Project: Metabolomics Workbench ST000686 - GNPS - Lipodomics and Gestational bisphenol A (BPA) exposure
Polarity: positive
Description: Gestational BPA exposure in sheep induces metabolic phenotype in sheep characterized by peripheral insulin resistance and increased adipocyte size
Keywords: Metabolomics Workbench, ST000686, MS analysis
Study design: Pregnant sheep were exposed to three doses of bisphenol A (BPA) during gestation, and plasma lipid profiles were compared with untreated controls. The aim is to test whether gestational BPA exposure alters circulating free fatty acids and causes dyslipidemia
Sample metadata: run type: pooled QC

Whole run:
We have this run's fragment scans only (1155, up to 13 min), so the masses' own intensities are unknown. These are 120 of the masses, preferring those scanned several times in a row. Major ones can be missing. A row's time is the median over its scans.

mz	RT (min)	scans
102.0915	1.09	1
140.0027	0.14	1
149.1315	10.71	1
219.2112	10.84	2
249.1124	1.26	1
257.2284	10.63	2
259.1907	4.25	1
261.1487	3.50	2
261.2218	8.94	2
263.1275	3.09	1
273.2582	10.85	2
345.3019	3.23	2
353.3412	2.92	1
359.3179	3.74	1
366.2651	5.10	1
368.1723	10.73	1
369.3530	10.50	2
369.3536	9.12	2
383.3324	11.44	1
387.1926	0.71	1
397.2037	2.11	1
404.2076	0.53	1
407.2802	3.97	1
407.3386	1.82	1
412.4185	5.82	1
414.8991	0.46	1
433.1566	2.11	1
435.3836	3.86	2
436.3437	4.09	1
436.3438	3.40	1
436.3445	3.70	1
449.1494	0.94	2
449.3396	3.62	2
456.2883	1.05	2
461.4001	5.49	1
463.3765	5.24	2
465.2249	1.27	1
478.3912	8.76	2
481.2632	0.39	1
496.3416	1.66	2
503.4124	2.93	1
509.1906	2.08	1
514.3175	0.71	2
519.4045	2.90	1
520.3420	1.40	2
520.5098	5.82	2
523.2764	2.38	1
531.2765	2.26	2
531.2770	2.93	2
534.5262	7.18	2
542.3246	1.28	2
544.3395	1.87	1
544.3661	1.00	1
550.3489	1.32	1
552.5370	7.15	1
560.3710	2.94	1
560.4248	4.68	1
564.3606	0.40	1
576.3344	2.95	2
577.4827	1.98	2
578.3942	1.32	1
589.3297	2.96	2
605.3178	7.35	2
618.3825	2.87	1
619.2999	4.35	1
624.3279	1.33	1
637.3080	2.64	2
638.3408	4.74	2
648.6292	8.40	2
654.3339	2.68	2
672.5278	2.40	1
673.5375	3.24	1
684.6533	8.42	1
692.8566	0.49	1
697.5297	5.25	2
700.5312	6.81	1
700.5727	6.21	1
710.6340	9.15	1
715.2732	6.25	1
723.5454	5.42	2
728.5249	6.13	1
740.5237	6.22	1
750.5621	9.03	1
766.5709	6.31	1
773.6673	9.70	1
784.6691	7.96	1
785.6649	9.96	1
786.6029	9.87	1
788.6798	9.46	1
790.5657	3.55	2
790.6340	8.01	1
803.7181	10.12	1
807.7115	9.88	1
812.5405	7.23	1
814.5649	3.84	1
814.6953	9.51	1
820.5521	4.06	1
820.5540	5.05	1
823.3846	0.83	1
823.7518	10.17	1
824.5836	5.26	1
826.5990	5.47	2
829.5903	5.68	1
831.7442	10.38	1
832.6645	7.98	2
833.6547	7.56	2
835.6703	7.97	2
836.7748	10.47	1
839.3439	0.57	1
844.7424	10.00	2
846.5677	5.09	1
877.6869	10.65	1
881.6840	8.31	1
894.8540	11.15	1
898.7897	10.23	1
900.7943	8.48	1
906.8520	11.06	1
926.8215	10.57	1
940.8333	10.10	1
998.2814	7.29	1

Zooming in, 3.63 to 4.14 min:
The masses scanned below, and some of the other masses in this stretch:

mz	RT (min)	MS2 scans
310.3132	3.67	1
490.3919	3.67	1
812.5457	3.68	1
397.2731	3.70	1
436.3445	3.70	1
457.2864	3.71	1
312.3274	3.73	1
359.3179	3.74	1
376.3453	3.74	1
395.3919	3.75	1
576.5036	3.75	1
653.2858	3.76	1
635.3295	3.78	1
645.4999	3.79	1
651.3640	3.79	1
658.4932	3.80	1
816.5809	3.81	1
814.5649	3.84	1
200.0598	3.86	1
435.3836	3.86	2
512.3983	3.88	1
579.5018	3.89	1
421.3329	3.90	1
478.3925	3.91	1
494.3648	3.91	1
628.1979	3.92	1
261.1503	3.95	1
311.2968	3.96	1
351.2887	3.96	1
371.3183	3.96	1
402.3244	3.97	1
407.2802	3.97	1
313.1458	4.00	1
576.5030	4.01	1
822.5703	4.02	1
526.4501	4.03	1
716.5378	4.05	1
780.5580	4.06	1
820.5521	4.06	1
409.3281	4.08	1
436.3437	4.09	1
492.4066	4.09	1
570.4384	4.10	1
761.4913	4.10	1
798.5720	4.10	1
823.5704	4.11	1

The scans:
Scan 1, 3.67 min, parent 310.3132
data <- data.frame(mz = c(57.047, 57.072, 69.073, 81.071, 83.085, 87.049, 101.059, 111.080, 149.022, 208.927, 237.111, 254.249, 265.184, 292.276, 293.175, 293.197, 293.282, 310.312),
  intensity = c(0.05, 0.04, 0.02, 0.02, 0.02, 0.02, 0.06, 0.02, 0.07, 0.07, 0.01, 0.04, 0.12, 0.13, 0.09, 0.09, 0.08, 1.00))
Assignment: Best ion formula, uncertain: C20H40NO+. A better scan would help confirm this.

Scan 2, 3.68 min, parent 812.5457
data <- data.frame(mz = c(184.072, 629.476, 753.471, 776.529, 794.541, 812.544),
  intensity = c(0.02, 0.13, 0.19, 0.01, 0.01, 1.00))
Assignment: Best ion formula, uncertain: C42H80NNaO10P+. Another ion of the same compound would help confirm this. (p = 0.86).
Peak assignments: 753.471: C39H71NaO10P+ loss of C3H9N; 812.544: precursor

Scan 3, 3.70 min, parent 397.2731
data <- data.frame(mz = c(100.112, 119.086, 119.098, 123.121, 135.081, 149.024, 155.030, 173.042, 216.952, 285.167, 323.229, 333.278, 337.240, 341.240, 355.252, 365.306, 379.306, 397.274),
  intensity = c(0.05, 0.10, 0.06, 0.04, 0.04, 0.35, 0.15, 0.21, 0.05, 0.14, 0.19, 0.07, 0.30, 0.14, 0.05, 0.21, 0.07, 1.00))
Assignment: The ion is C21H42KO4+. Another ion of the same compound would help confirm this.

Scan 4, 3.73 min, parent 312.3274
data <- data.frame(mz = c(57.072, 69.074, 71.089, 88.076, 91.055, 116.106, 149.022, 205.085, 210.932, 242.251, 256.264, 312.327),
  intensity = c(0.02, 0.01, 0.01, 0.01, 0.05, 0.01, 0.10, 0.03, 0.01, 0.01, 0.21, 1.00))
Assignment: Best ion formula, uncertain: C20H42NO+. (p = 0.79).
Peak assignments: 88.076: C4H10NO+; 256.264: C16H34NO+ loss of C4H8; 312.327: precursor

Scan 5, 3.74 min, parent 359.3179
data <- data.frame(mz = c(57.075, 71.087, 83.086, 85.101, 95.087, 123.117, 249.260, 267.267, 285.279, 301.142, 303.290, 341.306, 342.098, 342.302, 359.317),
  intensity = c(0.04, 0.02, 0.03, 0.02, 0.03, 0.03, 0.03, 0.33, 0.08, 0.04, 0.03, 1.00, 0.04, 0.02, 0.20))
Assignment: The ion is C21H43O4+. (p = 1.00). Likely class: Glycerolipids.
Peak assignments: 267.267: C18H35O+ loss of C3H8O3; 285.279: C18H37O2+ loss of C3H6O2; 341.306: C21H41O3+ loss of H2O; 359.317: precursor

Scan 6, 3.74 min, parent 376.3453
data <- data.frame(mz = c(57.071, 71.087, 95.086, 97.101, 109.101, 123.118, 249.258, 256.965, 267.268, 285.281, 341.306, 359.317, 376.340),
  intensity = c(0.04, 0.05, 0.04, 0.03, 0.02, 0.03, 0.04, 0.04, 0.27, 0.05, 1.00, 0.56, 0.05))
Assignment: C21H46NO4+; most likely C21H42O4 as [M+NH4]+. No structure assigned. (p = 1.00).
Peak assignments: 267.268: C18H35O+; 341.306: C21H41O3+ loss of H2O + NH3; 359.317: C21H43O4+ loss of NH3; 376.340: precursor

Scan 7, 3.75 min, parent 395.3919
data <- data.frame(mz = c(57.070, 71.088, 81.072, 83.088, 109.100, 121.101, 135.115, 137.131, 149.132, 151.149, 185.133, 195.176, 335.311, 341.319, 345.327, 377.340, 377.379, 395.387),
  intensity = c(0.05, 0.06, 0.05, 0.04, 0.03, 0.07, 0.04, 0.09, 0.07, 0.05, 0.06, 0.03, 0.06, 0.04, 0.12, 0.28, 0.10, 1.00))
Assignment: The ion is C26H51O2+. A better scan would help confirm this.

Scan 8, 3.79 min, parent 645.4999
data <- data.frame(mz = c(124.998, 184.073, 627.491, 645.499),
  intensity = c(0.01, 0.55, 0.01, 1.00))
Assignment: [M+H]+ of SM 30:2;O2, C35H69N2O6P (rule-based lipid annotation). Only the total of carbons and double bonds is known.
Peak assignments: 184.073: C5H15NO4P+; 645.499: precursor

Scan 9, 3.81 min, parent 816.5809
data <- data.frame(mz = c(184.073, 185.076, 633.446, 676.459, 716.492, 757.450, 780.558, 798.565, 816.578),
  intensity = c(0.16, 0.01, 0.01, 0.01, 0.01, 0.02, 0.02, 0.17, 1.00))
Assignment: Precursor loses H2O to 798.565, 2 H2O to 780.558.

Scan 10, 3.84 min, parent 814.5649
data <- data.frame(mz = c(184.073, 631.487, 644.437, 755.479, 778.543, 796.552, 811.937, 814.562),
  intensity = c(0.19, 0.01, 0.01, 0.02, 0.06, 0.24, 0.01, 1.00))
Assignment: Best ion formula, uncertain: C44H81NO10P+. (p = 0.83).
Peak assignments: 184.073: C5H15NO4P+; 631.487: C39H68O4P+; 796.552: C44H79NO9P+ loss of H2O; 814.562: precursor

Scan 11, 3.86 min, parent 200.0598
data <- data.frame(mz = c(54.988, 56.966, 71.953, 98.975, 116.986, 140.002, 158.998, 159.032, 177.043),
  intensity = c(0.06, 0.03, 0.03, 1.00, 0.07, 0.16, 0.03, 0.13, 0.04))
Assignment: Probably not a sample metabolite as such: calcium adduct ion, CaC7H14NO3+. (p = 0.58)

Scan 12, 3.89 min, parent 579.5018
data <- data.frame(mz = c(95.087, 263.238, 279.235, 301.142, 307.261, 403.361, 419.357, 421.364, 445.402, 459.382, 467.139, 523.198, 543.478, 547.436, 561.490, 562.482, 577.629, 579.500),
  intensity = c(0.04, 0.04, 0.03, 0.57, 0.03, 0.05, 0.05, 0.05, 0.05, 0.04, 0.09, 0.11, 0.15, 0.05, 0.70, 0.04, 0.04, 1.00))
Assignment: Precursor loses H2O to 561.490, 2 H2O to 543.478.

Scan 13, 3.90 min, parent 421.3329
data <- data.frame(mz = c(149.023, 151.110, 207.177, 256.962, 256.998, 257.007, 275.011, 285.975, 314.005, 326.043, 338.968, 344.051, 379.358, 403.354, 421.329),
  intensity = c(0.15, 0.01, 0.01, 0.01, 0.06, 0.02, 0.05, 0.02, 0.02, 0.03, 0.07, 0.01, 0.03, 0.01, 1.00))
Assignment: Best ion formula, uncertain: C26H45O4+.

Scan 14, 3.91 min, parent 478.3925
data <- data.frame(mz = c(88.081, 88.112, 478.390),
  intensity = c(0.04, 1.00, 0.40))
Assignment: Best ion formula, uncertain: C29H52NO4+. A better scan would help confirm this. (p = 0.86).
Peak assignments: 88.112: C5H14N+; 478.390: precursor

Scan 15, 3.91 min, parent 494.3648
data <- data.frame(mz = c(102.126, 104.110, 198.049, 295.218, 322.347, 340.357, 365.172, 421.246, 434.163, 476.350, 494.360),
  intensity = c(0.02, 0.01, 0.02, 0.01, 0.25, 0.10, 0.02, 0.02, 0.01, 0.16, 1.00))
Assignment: Likely the lipid LPE O-20:1 (C25H52NO6P, [M+H]+). (p = 0.88).
Peak assignments: 322.347: C22H44N+; 340.357: C22H46NO+; 476.350: C25H51NO5P+ loss of H2O; 494.360: precursor

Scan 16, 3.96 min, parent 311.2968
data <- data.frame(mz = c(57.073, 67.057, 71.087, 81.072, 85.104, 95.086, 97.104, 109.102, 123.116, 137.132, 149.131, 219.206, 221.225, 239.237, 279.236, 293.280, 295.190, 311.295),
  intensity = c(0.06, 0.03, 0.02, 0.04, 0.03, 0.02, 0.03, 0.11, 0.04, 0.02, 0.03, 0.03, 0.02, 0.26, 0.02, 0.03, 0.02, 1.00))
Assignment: The ion is C20H39O2+. A better scan would help confirm this. (p = 0.92).
Structure candidates for C20H40O3 [M+H-H2O]+, most likely first: 3-hydroxybutyl hexadecanoate, CCCCCCCCCCCCCCCC(=O)OCCC(C)O, p=0.06; 2-hydroxybutyl hexadecanoate, CCCCCCCCCCCCCCCC(=O)OCC(O)CC, p=0.05; other, p=0.89
Peak assignments: 95.086: C7H11+; 109.102: C8H13+; 137.132: C10H17+; 239.237: C16H31O+ loss of C4H8O; 311.295: precursor

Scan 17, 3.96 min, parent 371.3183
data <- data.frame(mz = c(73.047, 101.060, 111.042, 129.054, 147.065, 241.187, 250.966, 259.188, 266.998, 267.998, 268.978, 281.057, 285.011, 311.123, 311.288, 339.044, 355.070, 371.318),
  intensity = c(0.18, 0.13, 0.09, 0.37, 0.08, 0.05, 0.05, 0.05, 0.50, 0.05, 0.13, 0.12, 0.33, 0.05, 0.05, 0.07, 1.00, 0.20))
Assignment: The ion is C22H43O4+. A better scan would help confirm this. Some main peaks are unassigned, so the spectrum may be mixed.

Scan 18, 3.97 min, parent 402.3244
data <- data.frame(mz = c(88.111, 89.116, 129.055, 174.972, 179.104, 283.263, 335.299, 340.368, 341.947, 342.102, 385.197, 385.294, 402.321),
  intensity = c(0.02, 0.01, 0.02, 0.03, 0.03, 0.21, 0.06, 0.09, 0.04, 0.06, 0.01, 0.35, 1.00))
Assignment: Best ion formula, uncertain: C22H44NO5+. (p = 0.69).
Peak assignments: 88.111: C5H14N+; 129.055: C6H9O3+; 283.263: C18H35O2+; 385.294: C22H41O5+ loss of NH3; 402.321: precursor

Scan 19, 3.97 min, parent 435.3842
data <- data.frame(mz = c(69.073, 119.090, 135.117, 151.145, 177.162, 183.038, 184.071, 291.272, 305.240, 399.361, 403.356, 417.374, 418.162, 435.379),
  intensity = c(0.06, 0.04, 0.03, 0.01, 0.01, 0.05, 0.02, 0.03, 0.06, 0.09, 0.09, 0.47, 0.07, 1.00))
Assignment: Precursor loses H2O to 417.374, CH4O to 403.356, 2 H2O to 399.361. Candidate ion formulas, none certain: C28H51O3+ 0.94. Top candidate: [M+H]+ of C28H50O3. Assuming C28H51O3+: assigned product ions: 417.374 C28H49O2+, 403.356 C27H47O2+, 399.361 C28H47O+, 135.117 C10H15+.

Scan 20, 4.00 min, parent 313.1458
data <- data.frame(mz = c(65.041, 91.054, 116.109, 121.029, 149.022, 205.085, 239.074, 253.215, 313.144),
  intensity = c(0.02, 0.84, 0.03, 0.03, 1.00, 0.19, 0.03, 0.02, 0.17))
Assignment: The ion is C19H21O4+. A better scan would help confirm this.

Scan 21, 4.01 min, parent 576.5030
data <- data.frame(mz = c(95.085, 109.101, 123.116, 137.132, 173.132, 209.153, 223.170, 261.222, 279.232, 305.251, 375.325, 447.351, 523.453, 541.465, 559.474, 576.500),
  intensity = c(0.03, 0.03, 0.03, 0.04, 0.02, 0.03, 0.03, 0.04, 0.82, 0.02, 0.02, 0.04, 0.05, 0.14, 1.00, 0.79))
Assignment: C36H66NO4+; most likely C36H62O4 as [M+NH4]+. No structure assigned. (p = 0.98).
Peak assignments: 279.232: C18H31O2+; 523.453: C36H59O2+ loss of 2 H2O + NH3; 541.465: C36H61O3+ loss of H2O + NH3; 559.474: C36H63O4+ loss of NH3; 576.500: precursor

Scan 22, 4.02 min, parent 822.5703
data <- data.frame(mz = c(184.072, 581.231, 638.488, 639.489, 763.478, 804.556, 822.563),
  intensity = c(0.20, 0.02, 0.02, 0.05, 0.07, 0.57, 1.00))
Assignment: Likely the lipid PC 38:6;O (C46H80NO9P, [M+H]+). (p = 0.83).
Peak assignments: 639.489: C41H68O3P+; 804.556: C46H79NO8P+ loss of H2O; 822.563: precursor

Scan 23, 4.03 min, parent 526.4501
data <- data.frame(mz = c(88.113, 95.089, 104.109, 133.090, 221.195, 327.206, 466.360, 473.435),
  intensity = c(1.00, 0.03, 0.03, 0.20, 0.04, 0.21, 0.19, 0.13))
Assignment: Fragments with one fitting formula: 88.113 C5H14N+. Candidate ion formulas, none certain: C31H60NO5+ 0.33.

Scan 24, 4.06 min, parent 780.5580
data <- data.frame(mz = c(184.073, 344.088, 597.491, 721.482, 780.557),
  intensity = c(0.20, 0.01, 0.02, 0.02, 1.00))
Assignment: C44H79NO8P+; most likely C44H78NO8P as [M+H]+. No structure assigned. (p = 0.95).
Peak assignments: 184.073: C5H15NO4P+; 344.088: C14H19NO7P+; 721.482: C41H70O8P+ loss of C3H9N; 780.557: precursor

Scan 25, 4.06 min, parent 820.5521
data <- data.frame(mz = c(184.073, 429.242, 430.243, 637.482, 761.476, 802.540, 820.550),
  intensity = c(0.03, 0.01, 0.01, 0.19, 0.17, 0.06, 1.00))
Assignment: Likely the lipid PC 36:4;O (C44H80NO9P, [M+Na]+). (p = 0.86).
Peak assignments: 761.476: C41H71NaO9P+ loss of C3H9N; 802.540: C44H78NNaO8P+ loss of H2O; 820.550: precursor

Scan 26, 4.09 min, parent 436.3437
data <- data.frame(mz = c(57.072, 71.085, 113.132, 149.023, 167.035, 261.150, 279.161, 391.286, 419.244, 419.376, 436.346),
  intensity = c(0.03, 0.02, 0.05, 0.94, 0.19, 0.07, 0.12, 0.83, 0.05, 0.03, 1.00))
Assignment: C26H46NO4+; most likely C26H42O4 as [M+NH4]+. No structure assigned. (p = 0.94). Likely class: Benzene and substituted derivatives.
Peak assignments: 113.132: C8H17+; 149.023: C8H5O3+; 167.035: C8H7O4+; 391.286: C24H39O4+ loss of C2H7N; 436.346: precursor

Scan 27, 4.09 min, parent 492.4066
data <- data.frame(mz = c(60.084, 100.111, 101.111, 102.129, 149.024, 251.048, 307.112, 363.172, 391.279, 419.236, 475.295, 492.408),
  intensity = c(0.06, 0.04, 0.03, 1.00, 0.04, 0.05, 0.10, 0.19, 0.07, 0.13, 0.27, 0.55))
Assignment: Best ion formula, uncertain: C30H54NO4+. The call may need more than this one scan. (p = 0.73).
Peak assignments: 149.024: C8H5O3+; 492.408: precursor

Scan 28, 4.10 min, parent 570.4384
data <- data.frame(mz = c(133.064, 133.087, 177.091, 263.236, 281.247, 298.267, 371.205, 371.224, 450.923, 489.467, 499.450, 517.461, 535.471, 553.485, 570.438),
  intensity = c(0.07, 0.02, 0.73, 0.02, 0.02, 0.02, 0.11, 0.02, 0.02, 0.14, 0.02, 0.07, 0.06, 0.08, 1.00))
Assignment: Candidate ion formulas, none certain: C32H60NO7+ 0.48.

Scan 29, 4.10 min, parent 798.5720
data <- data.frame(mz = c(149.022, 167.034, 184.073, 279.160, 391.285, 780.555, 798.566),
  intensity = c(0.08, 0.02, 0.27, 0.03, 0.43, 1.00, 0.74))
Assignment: Elutes with scan 25, and the two masses fit one molecule, C44H80NO9P, as [M+Na]+ there and [M+H]+ here. So this ion is probably C44H81NO9P+.
Peak assignments: 184.073: C5H15NO4P+; 391.285: C24H39O4+; 780.555: C44H79NO8P+ loss of H2O; 798.566: precursor

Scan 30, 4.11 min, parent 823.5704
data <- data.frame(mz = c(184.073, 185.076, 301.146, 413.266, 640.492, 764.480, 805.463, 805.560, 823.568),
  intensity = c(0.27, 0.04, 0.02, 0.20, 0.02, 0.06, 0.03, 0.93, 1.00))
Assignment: Tentatively the lipid PC 38:6;O (C46H80NO9P, [M+H]+). What was isolated is the M+1 isotope of that ion. (p = 0.65)

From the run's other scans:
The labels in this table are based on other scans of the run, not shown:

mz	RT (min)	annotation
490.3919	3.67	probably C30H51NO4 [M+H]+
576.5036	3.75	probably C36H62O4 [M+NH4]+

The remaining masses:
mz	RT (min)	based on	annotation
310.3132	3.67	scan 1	tentatively C20H40NO+
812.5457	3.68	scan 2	tentatively C42H80NNaO10P+
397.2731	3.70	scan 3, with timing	probably [M+K]+ of the molecule that gives 376.3453 (C21H42O4)
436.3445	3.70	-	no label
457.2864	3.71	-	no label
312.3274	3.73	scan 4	tentatively C20H42NO+
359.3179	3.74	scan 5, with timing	probably [M+H]+ of the molecule that gives 376.3453 (C21H42O4)
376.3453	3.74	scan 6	probably C21H42O4 [M+NH4]+
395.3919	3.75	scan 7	probably C26H51O2+
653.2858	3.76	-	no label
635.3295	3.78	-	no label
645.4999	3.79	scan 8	SM 30:2;O2, C35H69N2O6P [M+H]+
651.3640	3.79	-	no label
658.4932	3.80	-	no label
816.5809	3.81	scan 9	no label
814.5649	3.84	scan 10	tentatively C44H81NO10P+
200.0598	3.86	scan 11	probably a calcium adduct ion
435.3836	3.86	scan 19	no label
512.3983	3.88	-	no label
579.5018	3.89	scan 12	no label
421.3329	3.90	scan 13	tentatively C26H45O4+
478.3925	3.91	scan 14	tentatively C29H52NO4+
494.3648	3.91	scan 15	likely LPE O-20:1, C25H52NO6P [M+H]+
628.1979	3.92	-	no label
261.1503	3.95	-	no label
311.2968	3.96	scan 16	probably C20H39O2+
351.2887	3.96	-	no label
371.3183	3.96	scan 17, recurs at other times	probably C22H43O4+ (the spectrum may be mixed) (perhaps background, or a peak's tail)
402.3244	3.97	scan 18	tentatively C22H44NO5+
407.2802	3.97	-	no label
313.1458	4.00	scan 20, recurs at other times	probably C19H21O4+ (perhaps background, or a peak's tail)
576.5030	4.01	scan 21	probably C36H62O4 [M+NH4]+
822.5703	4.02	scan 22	likely PC 38:6;O, C46H80NO9P [M+H]+
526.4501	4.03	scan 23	no label
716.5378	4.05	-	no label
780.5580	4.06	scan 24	probably C44H78NO8P [M+H]+
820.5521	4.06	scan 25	likely PC 36:4;O, C44H80NO9P [M+Na]+
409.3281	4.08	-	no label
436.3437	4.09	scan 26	probably C26H42O4 [M+NH4]+
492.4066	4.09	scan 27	tentatively C30H54NO4+
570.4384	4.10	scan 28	no label
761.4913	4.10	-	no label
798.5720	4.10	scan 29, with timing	probably [M+H]+ of the molecule that gives 820.5521 (likely PC 36:4;O)
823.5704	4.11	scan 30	perhaps an isotope peak of C46H81NO9P+

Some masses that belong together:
- At 3.74 min, 3 masses probably come from one molecule, C21H42O4: 376.3453 [M+NH4]+, 359.3179 [M+H]+ and 397.2731 [M+K]+.
- At 4.06 min, 2 masses probably come from one molecule, likely PC 36:4;O (C44H80NO9P): 820.5521 [M+Na]+ and 798.5720 [M+H]+.